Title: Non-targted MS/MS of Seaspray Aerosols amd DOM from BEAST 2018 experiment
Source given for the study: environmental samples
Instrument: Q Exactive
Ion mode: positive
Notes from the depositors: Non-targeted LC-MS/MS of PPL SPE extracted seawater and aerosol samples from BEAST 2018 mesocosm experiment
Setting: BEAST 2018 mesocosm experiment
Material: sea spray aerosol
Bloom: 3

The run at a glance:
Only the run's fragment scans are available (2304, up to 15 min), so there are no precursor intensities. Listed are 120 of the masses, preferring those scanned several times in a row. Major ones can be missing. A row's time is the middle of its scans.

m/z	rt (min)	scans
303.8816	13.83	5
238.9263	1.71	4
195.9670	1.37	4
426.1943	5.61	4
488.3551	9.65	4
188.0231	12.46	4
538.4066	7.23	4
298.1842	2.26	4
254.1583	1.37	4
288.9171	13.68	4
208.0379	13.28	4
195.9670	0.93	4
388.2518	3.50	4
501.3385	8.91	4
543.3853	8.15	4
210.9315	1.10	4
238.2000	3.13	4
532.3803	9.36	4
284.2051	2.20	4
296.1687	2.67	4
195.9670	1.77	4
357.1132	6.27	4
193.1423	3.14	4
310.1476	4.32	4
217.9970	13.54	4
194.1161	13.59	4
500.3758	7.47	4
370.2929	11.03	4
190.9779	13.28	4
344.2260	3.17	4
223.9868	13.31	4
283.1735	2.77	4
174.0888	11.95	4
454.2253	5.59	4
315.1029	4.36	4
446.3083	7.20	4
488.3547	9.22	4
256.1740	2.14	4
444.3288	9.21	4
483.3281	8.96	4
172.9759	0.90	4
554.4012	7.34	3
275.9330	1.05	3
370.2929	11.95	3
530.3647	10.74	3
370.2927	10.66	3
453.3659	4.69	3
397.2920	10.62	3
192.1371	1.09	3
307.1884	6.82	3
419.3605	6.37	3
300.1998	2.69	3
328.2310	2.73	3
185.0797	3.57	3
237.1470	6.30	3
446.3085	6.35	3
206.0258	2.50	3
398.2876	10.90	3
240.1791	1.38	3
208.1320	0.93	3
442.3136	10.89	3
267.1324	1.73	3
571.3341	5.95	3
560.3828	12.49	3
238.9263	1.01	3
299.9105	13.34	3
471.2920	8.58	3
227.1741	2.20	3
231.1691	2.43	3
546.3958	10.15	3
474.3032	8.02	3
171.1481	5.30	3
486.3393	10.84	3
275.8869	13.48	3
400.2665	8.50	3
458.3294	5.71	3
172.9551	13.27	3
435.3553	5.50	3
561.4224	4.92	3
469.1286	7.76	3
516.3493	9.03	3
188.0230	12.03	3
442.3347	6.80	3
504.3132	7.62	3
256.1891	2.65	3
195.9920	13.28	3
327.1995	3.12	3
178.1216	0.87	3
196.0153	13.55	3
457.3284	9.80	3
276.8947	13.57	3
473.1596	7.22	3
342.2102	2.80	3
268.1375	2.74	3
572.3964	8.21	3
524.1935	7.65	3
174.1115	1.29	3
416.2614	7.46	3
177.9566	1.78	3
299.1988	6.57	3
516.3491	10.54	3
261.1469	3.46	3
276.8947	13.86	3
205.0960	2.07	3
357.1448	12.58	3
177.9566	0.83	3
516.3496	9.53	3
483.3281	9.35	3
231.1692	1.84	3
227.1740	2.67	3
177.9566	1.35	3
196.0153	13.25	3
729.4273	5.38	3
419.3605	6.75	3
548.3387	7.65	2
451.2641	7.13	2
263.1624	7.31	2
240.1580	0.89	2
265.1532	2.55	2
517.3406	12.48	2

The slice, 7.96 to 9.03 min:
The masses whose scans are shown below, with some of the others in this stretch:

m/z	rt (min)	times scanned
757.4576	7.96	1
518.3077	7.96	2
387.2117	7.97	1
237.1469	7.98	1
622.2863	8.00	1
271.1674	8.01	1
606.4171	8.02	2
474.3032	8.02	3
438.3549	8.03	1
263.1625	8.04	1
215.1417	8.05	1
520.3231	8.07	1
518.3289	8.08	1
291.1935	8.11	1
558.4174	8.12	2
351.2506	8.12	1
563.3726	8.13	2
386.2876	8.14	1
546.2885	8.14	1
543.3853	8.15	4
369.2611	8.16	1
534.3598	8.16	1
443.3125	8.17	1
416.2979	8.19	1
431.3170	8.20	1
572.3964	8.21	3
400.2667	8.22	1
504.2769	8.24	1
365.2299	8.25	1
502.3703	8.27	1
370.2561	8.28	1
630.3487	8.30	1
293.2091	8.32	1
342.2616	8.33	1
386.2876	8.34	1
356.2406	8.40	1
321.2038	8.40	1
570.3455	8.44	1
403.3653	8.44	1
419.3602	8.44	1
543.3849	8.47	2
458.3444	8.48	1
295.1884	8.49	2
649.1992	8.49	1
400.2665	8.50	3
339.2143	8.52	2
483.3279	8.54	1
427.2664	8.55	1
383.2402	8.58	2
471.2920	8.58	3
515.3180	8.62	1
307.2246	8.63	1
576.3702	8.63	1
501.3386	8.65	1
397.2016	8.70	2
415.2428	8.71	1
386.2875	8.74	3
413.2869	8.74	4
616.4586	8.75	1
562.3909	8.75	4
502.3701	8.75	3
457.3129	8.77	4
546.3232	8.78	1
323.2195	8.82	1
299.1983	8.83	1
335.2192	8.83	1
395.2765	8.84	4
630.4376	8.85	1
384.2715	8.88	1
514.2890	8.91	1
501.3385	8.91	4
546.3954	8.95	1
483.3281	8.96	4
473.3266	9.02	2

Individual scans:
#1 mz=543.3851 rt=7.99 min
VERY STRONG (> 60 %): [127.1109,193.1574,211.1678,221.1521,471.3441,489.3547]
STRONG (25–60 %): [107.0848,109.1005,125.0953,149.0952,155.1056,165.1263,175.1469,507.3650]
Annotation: Ion C30H55O8+, likely [M+H]+ of C30H54O8; structure open. (p = 0.93).
Assigned peaks:
- 507.3650 C30H51O6+ (loss of 2 H2O)
- 489.3547 C30H49O5+ (loss of 3 H2O)
- 471.3441 C30H47O4+
- 221.1521 C14H21O2+
- 211.1678 C13H23O2+
- 193.1574 C13H21O+
- 175.1469 C13H19+
- 165.1263 C11H17O+
- 155.1056 C9H15O2+
- 149.0952 C10H13O+
- 127.1109 C8H15O+
- 125.0953 C8H13O+
- 109.1005 C8H13+
- 107.0848 C8H11+

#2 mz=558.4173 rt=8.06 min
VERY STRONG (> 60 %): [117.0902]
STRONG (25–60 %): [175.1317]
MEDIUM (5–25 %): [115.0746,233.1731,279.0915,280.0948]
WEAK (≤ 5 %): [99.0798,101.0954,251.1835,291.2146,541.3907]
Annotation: [M+NH4]+ of C27H56O10; a weak lead is PPG (9), CC(O)COC(C)COC(C)COC(C)COC(C)COC(C)COC(C)COC(C)COC(C)CO or something close to it. (p = 0.70). Likely class: Organooxygen compounds.
Assigned peaks:
- 233.1731 C12H25O4+
- 175.1317 C9H19O3+
- 117.0902 C6H13O2+
- 115.0746 C6H11O2+
- 101.0954 C6H13O+
- 99.0798 C6H11O+
Chance of each structure for C27H56O10 [M+NH4]+:
- 0.40 PPG (9), CC(O)COC(C)COC(C)COC(C)COC(C)COC(C)COC(C)COC(C)COC(C)CO
- 0.60 none of these

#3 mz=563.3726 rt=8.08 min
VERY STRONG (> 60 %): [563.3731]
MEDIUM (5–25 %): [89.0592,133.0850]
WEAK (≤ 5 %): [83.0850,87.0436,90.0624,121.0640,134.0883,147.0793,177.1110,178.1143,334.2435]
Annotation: Comes out with scan 2, and the two masses fit one molecule, C27H56O10, as [M+NH4]+ there and [M+Na]+ here. [M+Na]+ of C27H56O10; best candidate, uncertain: PPG (9), CC(O)COC(C)COC(C)COC(C)COC(C)COC(C)COC(C)COC(C)COC(C)CO. (p = 0.63). Likely class: Organooxygen compounds. Another ion of the same compound would help confirm this.
Assigned peaks:
- 563.3731 precursor
- 177.1110 C8H17O4+
- 147.0793 C10H11O+
- 133.0850 C6H13O3+
- 89.0592 C4H9O2+
- 87.0436 C4H7O2+

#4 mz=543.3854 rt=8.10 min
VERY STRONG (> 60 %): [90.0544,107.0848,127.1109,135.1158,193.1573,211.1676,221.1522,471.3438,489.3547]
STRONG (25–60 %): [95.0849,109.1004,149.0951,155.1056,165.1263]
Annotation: Ion C30H55O8+, likely [M+H]+ of C30H54O8; structure open. (p = 0.90). Likely class: Prenol lipids.
Assigned peaks:
- 489.3547 C30H49O5+ (loss of 3 H2O)
- 471.3438 C30H47O4+
- 221.1522 C14H21O2+
- 211.1676 C13H23O2+
- 193.1573 C13H21O+
- 165.1263 C11H17O+
- 155.1056 C9H15O2+
- 149.0951 C10H13O+
- 135.1158 C10H15+
- 127.1109 C8H15O+
- 109.1004 C8H13+
- 107.0848 C8H11+
- 95.0849 C7H11+

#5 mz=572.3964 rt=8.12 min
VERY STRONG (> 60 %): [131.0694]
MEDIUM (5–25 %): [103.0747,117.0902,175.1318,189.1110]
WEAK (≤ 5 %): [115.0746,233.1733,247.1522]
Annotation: Ion C27H58NO11+, likely [M+NH4]+ of C27H54O11; structure open. (p = 0.99). Likely class: Organooxygen compounds.
Assigned peaks:
- 189.1110 C9H17O4+
- 175.1318 C9H19O3+
- 131.0694 C6H11O3+
- 117.0902 C6H13O2+
- 115.0746 C6H11O2+
- 103.0747 C5H11O2+
Chance of each structure for C27H54O11 [M+NH4]+:
- 0.21 CC(O)COC(C)COC(C)COC(C)COC(C)COC(C)COC(C)COC(C)COC(C)C(=O)O (in silico)
- 0.06 CC(O)COC(C)COC(C)COC(C)C(=O)OC(C)COC(C)COC(C)COC(C)COC(C)CO
- 0.04 CC(O)COC(C)COC(C)COC(C)COC(C)COC(C)COC(C)COC(C)COCCC(=O)O
- 0.69 none of these

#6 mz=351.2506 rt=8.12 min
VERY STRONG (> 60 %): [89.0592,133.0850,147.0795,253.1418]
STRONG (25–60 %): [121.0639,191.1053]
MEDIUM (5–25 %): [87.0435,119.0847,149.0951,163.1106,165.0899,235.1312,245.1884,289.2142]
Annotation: The ion is C21H35O4+. (p = 1.00).
Assigned peaks:
- 289.2142 C19H29O2+ (loss of C2H6O2)
- 253.1418 C14H21O4+ (loss of C7H14)
- 245.1884 C17H25O+ (loss of C4H10O3)
- 235.1312 C14H19O3+ (loss of C7H16O)
- 191.1053 C12H15O2+ (loss of C9H20O2)
- 165.0899 C10H13O2+ (loss of C11H22O2)
- 163.1106 C11H15O+ (loss of C10H20O3)
- 149.0951 C10H13O+
- 147.0795 C10H11O+
- 121.0639 C8H9O+
- 119.0847 C9H11+
- 87.0435 C4H7O2+

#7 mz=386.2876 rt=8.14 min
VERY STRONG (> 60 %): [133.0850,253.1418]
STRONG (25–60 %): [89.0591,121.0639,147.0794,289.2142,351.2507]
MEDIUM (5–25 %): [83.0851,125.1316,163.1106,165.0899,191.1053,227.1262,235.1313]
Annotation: Ion C21H40NO5+, likely [M+NH4]+ of C21H36O5; structure open. (p = 0.99).
Assigned peaks:
- 351.2507 C21H35O4+ (loss of H2O + NH3)
- 289.2142 C19H29O2+
- 227.1262 C12H19O4+ (loss of C9H21NO)
- 191.1053 C12H15O2+
- 165.0899 C10H13O2+
- 163.1106 C11H15O+
- 147.0794 C10H11O+
- 125.1316 C9H17+
- 121.0639 C8H9O+
- 83.0851 C6H11+

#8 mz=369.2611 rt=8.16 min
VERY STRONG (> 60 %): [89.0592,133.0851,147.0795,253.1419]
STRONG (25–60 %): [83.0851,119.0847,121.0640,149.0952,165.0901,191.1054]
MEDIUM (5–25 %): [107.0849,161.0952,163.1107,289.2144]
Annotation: Ion C21H37O5+, likely [M+H]+ of C21H36O5; structure open. (p = 0.96).
Assigned peaks:
- 289.2144 C19H29O2+
- 253.1419 C14H21O4+ (loss of C7H16O)
- 191.1054 C12H15O2+
- 165.0901 C10H13O2+
- 163.1107 C11H15O+
- 161.0952 C11H13O+
- 149.0952 C10H13O+
- 147.0795 C10H11O+
- 121.0640 C8H9O+
- 119.0847 C9H11+
- 107.0849 C8H11+
- 83.0851 C6H11+

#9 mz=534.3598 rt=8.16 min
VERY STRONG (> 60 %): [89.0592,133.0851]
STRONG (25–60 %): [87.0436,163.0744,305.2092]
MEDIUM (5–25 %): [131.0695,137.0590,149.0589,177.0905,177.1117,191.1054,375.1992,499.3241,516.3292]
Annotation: Ion C27H52NO9+, likely [M+NH4]+ of C27H48O9; structure open. (p = 0.98).
Assigned peaks:
- 499.3241 C27H47O8+ (loss of H2O + NH3)
- 375.1992 C18H31O8+ (loss of C9H21NO)
- 191.1054 C12H15O2+
- 177.1117 C8H17O4+
- 177.0905 C11H13O2+
- 163.0744 C10H11O2+
- 149.0589 C9H9O2+
- 137.0590 C8H9O2+
- 133.0851 C6H13O3+
- 131.0695 C6H11O3+
- 89.0592 C4H9O2+
- 87.0436 C4H7O2+

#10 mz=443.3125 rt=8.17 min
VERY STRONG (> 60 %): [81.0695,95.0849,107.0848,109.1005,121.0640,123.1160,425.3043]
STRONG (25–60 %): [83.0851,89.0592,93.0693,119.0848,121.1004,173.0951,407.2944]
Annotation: The ion is C28H43O4+. (p = 1.00).
Assigned peaks:
- 173.0951 C12H13O+
- 123.1160 C9H15+
- 121.1004 C9H13+
- 121.0640 C8H9O+
- 119.0848 C9H11+
- 109.1005 C8H13+
- 107.0848 C8H11+
- 95.0849 C7H11+
- 93.0693 C7H9+
- 83.0851 C6H11+
- 81.0695 C6H9+

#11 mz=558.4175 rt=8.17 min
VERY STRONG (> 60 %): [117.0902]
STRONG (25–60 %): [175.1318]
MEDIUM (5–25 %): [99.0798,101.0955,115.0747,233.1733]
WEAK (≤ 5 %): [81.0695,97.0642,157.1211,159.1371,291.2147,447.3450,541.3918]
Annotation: [M+NH4]+ of C27H56O10; best candidate, uncertain: PPG (9), CC(O)COC(C)COC(C)COC(C)COC(C)COC(C)COC(C)COC(C)COC(C)CO. (p = 0.67). Likely class: Organooxygen compounds.
Assigned peaks:
- 291.2147 C15H31O5+
- 233.1733 C12H25O4+
- 175.1318 C9H19O3+
- 117.0902 C6H13O2+
- 115.0747 C6H11O2+
- 101.0955 C6H13O+
- 99.0798 C6H11O+
Chance of each structure for C27H56O10 [M+NH4]+:
- 0.67 PPG (9), CC(O)COC(C)COC(C)COC(C)COC(C)COC(C)COC(C)COC(C)COC(C)CO
- 0.33 none of these

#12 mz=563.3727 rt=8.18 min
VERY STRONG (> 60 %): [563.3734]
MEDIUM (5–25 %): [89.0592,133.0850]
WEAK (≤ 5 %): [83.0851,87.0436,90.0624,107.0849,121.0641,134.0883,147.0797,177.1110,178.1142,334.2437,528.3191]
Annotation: Comes out with scan 2, and the two masses fit one molecule, C27H56O10, as [M+NH4]+ there and [M+Na]+ here. [M+Na]+ of C27H56O10; best candidate, uncertain: PPG (9), CC(O)COC(C)COC(C)COC(C)COC(C)COC(C)COC(C)COC(C)COC(C)CO. (p = 0.61). Likely class: Organooxygen compounds. Another ion of the same compound would help confirm this.
Assigned peaks:
- 563.3734 precursor
- 177.1110 C8H17O4+
- 147.0797 C10H11O+
- 133.0850 C6H13O3+
- 121.0641 C8H9O+
- 107.0849 C8H11+
- 89.0592 C4H9O2+
- 87.0436 C4H7O2+
- 83.0851 C6H11+

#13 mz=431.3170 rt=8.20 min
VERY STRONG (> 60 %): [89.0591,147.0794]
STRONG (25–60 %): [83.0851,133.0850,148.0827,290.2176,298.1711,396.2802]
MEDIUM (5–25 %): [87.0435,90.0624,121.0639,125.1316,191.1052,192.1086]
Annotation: Ion C23H44NO6+, likely [M+NH4]+ of C23H40O6; structure open. The selected precursor is its M+1 isotope peak. (p = 0.92)

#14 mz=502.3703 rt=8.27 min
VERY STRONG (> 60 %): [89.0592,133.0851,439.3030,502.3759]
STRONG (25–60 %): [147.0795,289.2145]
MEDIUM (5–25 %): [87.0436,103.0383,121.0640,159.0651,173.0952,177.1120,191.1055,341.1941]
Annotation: Fragments with one fitting formula: 159.0651 C8H7N4+, 133.0851 C6H13O3+, 121.0640 C8H9O+, 103.0383 C4H7O3+, 89.0592 C4H9O2+, 87.0436 C4H7O2+. Possible markers: 133.0851 (polyethylene glycol unit), 89.0592 (polyethylene glycol unit). No confident formula. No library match.

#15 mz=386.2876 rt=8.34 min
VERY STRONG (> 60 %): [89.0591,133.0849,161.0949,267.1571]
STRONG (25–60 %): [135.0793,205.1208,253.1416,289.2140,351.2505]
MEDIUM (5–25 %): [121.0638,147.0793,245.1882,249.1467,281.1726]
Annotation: Ion C21H40NO5+, likely [M+NH4]+ of C21H36O5; structure open. (p = 0.97).
Assigned peaks:
- 351.2505 C21H35O4+ (loss of H2O + NH3)
- 289.2140 C19H29O2+
- 205.1208 C13H17O2+
- 161.0949 C11H13O+
- 147.0793 C10H11O+
- 135.0793 C9H11O+
- 121.0638 C8H9O+

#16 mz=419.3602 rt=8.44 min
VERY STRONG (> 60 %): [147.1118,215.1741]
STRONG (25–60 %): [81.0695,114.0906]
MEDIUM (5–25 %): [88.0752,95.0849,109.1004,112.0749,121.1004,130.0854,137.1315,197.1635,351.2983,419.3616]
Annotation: Ion C26H47N2O2+, likely [M+H]+ of C26H46N2O2; structure open. (p = 0.85).
Assigned peaks:
- 419.3616 precursor
- 351.2983 C21H39N2O2+ (loss of C5H8)
- 215.1741 C11H23N2O2+
- 197.1635 C11H21N2O+
- 147.1118 C6H15N2O2+
- 137.1315 C10H17+
- 130.0854 C6H12NO2+
- 121.1004 C9H13+
- 114.0906 C6H12NO+
- 112.0749 C6H10NO+
- 109.1004 C8H13+
- 95.0849 C7H11+
- 88.0752 C4H10NO+
- 81.0695 C6H9+

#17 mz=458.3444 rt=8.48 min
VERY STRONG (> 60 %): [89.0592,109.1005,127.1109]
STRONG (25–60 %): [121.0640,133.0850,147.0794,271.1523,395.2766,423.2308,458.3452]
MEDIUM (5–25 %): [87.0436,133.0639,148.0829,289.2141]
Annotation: Ion C25H48NO6+, likely [M+NH4]+ of C25H44O6; structure open. This scan alone may not settle the call. (p = 0.90).
Assigned peaks:
- 458.3452 precursor
- 395.2766 C23H39O5+
- 271.1523 C14H23O5+ (loss of C11H25NO)
- 147.0794 C10H11O+
- 133.0639 C9H9O+
- 127.1109 C8H15O+
- 121.0640 C8H9O+
- 109.1005 C8H13+
- 87.0436 C4H7O2+

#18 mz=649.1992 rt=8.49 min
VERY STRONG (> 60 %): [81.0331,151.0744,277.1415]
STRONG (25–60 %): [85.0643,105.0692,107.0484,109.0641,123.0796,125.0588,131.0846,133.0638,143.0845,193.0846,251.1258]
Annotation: Fragments with one fitting formula: 143.0845 C11H11+, 131.0846 C10H11+, 125.0588 C7H9O2+, 123.0796 C8H11O+, 109.0641 C7H9O+, 107.0484 C7H7O+, 105.0692 C8H9+, 85.0643 C5H9O+, 81.0331 C5H5O+. Formula candidates: C20H41O23+, score 0.43. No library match.

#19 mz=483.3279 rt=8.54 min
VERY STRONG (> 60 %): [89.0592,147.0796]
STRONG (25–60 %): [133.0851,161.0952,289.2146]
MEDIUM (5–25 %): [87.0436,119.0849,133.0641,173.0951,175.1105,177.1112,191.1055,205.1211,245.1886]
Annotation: Ion formula probably C27H47O7+. Another ion of the same compound would help confirm this. (p = 0.81).
Assigned peaks:
- 289.2146 C19H29O2+ (loss of C8H18O5)
- 245.1886 C17H25O+
- 205.1211 C13H17O2+
- 191.1055 C12H15O2+
- 175.1105 C12H15O+
- 173.0951 C12H13O+
- 161.0952 C11H13O+
- 147.0796 C10H11O+
- 133.0641 C9H9O+
- 119.0849 C9H11+
- 87.0436 C4H7O2+

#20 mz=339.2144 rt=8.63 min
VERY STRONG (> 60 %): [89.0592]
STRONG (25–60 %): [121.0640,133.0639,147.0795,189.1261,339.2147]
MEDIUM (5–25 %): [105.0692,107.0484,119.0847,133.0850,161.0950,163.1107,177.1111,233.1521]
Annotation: The ion is C19H31O5+. (p = 0.99).
Assigned peaks:
- 339.2147 precursor
- 233.1521 C15H21O2+ (loss of C4H10O3)
- 189.1261 C13H17O+ (loss of C6H14O4)
- 163.1107 C11H15O+ (loss of C8H16O4)
- 161.0950 C11H13O+ (loss of C8H18O4)
- 147.0795 C10H11O+ (loss of C9H20O4)
- 133.0639 C9H9O+
- 121.0640 C8H9O+
- 119.0847 C9H11+
- 107.0484 C7H7O+
- 105.0692 C8H9+

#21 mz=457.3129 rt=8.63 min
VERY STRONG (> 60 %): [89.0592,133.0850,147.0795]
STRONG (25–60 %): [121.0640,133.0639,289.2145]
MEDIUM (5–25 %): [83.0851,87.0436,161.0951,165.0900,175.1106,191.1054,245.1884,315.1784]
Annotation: Ion C25H45O7+, likely [M+H]+ of C25H44O7; structure open. (p = 0.91).
Assigned peaks:
- 315.1784 C16H27O6+ (loss of C9H18O)
- 245.1884 C17H25O+
- 191.1054 C12H15O2+
- 175.1106 C12H15O+
- 165.0900 C10H13O2+
- 161.0951 C11H13O+
- 147.0795 C10H11O+
- 133.0639 C9H9O+
- 121.0640 C8H9O+
- 87.0436 C4H7O2+
- 83.0851 C6H11+

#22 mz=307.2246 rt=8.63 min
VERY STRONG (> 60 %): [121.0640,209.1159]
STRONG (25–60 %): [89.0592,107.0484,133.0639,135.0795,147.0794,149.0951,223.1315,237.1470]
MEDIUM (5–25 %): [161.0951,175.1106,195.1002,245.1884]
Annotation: The ion is C19H31O3+. (p = 1.00).
Assigned peaks:
- 245.1884 C17H25O+ (loss of C2H6O2)
- 237.1470 C14H21O3+ (loss of C5H10)
- 223.1315 C13H19O3+ (loss of C6H12)
- 209.1159 C12H17O3+ (loss of C7H14)
- 195.1002 C11H15O3+ (loss of C8H16)
- 175.1106 C12H15O+ (loss of C7H16O2)
- 161.0951 C11H13O+ (loss of C8H18O2)
- 149.0951 C10H13O+ (loss of C9H18O2)
- 147.0794 C10H11O+ (loss of C9H20O2)
- 135.0795 C9H11O+ (loss of C10H20O2)
- 133.0639 C9H9O+ (loss of C10H22O2)
- 121.0640 C8H9O+ (loss of C11H22O2)
- 107.0484 C7H7O+

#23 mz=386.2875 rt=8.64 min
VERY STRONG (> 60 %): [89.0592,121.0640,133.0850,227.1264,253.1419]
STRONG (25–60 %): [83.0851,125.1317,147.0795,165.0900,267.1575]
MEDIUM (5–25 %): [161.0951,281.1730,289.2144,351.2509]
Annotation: Ion C21H40NO5+, likely [M+NH4]+ of C21H36O5; structure open. (p = 1.00).
Assigned peaks:
- 351.2509 C21H35O4+ (loss of H2O + NH3)
- 289.2144 C19H29O2+
- 227.1264 C12H19O4+ (loss of C9H21NO)
- 165.0900 C10H13O2+
- 161.0951 C11H13O+
- 147.0795 C10H11O+
- 125.1317 C9H17+
- 121.0640 C8H9O+
- 83.0851 C6H11+

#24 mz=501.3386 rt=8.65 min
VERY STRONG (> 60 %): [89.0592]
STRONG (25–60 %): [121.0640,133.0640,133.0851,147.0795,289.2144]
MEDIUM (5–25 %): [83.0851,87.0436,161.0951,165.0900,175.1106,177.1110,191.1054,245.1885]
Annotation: Ion C27H49O8+, likely [M+H]+ of C27H48O8; structure open. (p = 0.97).
Assigned peaks:
- 245.1885 C17H25O+
- 191.1054 C12H15O2+
- 175.1106 C12H15O+
- 165.0900 C10H13O2+
- 161.0951 C11H13O+
- 147.0795 C10H11O+
- 133.0640 C9H9O+
- 121.0640 C8H9O+
- 87.0436 C4H7O2+
- 83.0851 C6H11+

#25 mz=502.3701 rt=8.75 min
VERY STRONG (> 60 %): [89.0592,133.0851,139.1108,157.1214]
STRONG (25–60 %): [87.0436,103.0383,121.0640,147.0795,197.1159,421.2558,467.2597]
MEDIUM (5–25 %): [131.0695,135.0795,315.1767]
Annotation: Fragments with one fitting formula: 157.1214 C9H17O2+, 139.1108 C9H15O+, 135.0795 C9H11O+, 133.0851 C6H13O3+, 131.0695 C6H11O3+, 121.0640 C8H9O+, 103.0383 C4H7O3+, 89.0592 C4H9O2+, 87.0436 C4H7O2+. Possible markers: 133.0851 (polyethylene glycol unit), 89.0592 (polyethylene glycol unit). Formula candidates: C27H52NO7+, score 0.38. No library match.

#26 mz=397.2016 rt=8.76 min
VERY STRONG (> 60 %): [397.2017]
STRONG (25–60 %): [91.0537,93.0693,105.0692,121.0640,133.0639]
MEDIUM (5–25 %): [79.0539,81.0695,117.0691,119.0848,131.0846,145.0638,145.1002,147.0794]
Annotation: Formula candidates: C21H33O5S+, score 0.62; C24H30ClN2O+, score 0.19. The first would be C21H32O5S as [M+H]+. Under C21H33O5S+: assigned ions: 147.0794 C10H11O+, 145.1002 C11H13+, 145.0638 C10H9O+, 133.0639 C9H9O+, 131.0846 C10H11+, 121.0640 C8H9O+, 119.0848 C9H11+, 117.0691 C9H9+, 105.0692 C8H9+, 93.0693 C7H9+, 91.0537 C7H7+, 81.0695 C6H9+, 79.0539 C6H7+. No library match.

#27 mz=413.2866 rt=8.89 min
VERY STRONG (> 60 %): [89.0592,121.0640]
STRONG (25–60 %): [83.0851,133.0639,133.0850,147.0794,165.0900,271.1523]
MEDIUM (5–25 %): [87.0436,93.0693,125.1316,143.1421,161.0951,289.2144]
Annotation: Ion C23H41O6+, likely [M+H]+ of C23H40O6; structure open. (p = 1.00).
Assigned peaks:
- 271.1523 C14H23O5+ (loss of C9H18O)
- 165.0900 C10H13O2+
- 161.0951 C11H13O+
- 147.0794 C10H11O+
- 143.1421 C9H19O+
- 133.0639 C9H9O+
- 125.1316 C9H17+
- 121.0640 C8H9O+
- 93.0693 C7H9+
- 87.0436 C4H7O2+
- 83.0851 C6H11+

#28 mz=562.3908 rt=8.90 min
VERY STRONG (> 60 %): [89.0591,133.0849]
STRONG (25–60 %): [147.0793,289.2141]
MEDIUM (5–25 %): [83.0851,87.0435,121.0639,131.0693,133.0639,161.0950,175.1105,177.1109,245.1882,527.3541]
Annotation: Ion C29H56NO9+, likely [M+NH4]+ of C29H52O9; structure open. (p = 0.99).
Assigned peaks:
- 527.3541 C29H51O8+ (loss of H2O + NH3)
- 289.2141 C19H29O2+
- 245.1882 C17H25O+
- 177.1109 C8H17O4+
- 175.1105 C12H15O+
- 161.0950 C11H13O+
- 147.0793 C10H11O+
- 133.0849 C6H13O3+
- 133.0639 C9H9O+
- 131.0693 C6H11O3+
- 121.0639 C8H9O+
- 89.0591 C4H9O2+
- 87.0435 C4H7O2+
- 83.0851 C6H11+

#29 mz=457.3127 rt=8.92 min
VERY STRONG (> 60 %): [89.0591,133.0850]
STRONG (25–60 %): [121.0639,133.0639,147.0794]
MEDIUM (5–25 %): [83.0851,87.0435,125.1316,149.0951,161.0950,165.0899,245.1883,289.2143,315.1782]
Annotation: Ion C25H45O7+, likely [M+H]+ of C25H44O7; structure open. (p = 0.90).
Assigned peaks:
- 315.1782 C16H27O6+ (loss of C9H18O)
- 245.1883 C17H25O+
- 165.0899 C10H13O2+
- 161.0950 C11H13O+
- 149.0951 C10H13O+
- 147.0794 C10H11O+
- 133.0639 C9H9O+
- 125.1316 C9H17+
- 121.0639 C8H9O+
- 87.0435 C4H7O2+
- 83.0851 C6H11+

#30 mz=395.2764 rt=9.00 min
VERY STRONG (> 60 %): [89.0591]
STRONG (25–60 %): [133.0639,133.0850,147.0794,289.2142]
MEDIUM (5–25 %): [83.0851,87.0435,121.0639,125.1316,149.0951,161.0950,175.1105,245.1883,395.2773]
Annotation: The ion is C23H39O5+. (p = 0.97).
Assigned peaks:
- 395.2773 precursor
- 289.2142 C19H29O2+ (loss of C4H10O3)
- 245.1883 C17H25O+ (loss of C6H14O4)
- 175.1105 C12H15O+
- 161.0950 C11H13O+
- 149.0951 C10H13O+
- 147.0794 C10H11O+
- 133.0639 C9H9O+
- 125.1316 C9H17+
- 121.0639 C8H9O+
- 87.0435 C4H7O2+
- 83.0851 C6H11+

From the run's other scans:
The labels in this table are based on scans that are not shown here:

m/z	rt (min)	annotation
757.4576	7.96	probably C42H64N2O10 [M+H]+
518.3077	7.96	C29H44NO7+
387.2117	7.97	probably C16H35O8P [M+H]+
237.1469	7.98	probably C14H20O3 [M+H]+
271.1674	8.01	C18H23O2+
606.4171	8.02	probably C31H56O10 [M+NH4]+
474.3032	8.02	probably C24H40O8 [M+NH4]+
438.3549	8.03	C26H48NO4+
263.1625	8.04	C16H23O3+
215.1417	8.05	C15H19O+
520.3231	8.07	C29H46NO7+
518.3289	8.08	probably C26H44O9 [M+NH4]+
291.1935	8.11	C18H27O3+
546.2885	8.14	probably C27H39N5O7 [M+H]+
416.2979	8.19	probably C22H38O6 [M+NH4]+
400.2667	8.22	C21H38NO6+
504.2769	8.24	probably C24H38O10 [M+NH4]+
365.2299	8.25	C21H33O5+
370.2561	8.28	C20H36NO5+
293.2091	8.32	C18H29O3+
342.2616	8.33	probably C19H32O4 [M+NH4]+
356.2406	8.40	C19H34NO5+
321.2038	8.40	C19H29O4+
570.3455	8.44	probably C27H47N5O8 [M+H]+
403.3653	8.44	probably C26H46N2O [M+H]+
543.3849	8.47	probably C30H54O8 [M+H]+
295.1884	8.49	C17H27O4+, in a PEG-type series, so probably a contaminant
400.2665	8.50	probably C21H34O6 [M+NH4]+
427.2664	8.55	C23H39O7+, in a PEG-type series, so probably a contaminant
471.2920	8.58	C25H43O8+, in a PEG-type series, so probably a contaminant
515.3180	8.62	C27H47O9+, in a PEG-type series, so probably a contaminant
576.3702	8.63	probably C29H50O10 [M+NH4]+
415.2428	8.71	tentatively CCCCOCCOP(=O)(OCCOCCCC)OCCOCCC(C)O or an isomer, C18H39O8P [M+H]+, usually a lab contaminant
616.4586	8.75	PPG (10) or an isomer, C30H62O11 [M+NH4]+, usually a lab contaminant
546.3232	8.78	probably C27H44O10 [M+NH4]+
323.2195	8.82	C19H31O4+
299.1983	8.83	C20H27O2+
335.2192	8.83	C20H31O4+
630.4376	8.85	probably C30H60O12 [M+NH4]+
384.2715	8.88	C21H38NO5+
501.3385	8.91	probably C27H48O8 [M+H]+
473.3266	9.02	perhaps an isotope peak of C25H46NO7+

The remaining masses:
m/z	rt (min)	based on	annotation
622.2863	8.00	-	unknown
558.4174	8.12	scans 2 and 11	tentatively PPG (9) or an isomer, C27H56O10 [M+NH4]+, usually a lab contaminant
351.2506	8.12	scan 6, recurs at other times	C21H35O4+ (perhaps background, or a peak's tail)
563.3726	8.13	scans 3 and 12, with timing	probably [M+Na]+ of the molecule that gives 558.4174 (tentatively PPG (9) or an isomer), usually a lab contaminant
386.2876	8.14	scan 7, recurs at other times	probably C21H36O5 [M+NH4]+ (perhaps background, or a peak's tail)
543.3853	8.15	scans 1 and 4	probably C30H54O8 [M+H]+
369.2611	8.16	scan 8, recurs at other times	probably C21H36O5 [M+H]+ (perhaps background, or a peak's tail)
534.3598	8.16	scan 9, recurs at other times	probably C27H48O9 [M+NH4]+ (perhaps background, or a peak's tail)
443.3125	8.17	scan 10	C28H43O4+
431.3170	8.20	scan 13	perhaps an isotope peak of C23H44NO6+
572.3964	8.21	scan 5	probably C27H54O11 [M+NH4]+
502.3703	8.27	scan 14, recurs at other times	unknown (perhaps background, or a peak's tail)
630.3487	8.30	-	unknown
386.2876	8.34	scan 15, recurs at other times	probably C21H36O5 [M+NH4]+ (perhaps background, or a peak's tail)
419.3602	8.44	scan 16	probably C26H46N2O2 [M+H]+
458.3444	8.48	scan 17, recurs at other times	probably C25H44O6 [M+NH4]+ (perhaps background, or a peak's tail)
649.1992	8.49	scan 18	unknown
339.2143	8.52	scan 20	C19H31O5+, in a PEG-type series, so probably a contaminant
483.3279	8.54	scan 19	tentatively C27H47O7+
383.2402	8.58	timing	probably [M+H]+ of the molecule that gives 400.2665 (C21H34O6)
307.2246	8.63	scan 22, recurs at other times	C19H31O3+ (perhaps background, or a peak's tail)
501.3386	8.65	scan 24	probably C27H48O8 [M+H]+
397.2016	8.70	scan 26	unknown
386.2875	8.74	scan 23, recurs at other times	probably C21H36O5 [M+NH4]+ (perhaps background, or a peak's tail)
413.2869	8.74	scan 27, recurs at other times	probably C23H40O6 [M+H]+ (perhaps background, or a peak's tail)
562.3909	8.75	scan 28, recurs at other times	probably C29H52O9 [M+NH4]+ (perhaps background, or a peak's tail)
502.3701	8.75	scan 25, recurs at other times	unknown (perhaps background, or a peak's tail)
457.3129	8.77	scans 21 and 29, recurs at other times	probably C25H44O7 [M+H]+ (perhaps background, or a peak's tail)
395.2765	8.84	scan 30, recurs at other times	C23H39O5+ (perhaps background, or a peak's tail)
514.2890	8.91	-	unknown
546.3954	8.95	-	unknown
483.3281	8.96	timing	probably [M+H-H2O]+ of the molecule that gives 501.3385 (C27H48O8)

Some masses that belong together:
- At 8.12 min, 2 masses probably come from one molecule, tentatively PPG (9) or an isomer (C27H56O10), usually a lab contaminant: 558.4174 [M+NH4]+ and 563.3726 [M+Na]+.
- At 8.50 min, 2 masses probably come from one molecule, C21H34O6: 400.2665 [M+NH4]+ and 383.2402 [M+H]+.
- At 8.91 min, 2 masses probably come from one molecule, C27H48O8: 501.3385 [M+H]+ and 483.3281 [M+H-H2O]+.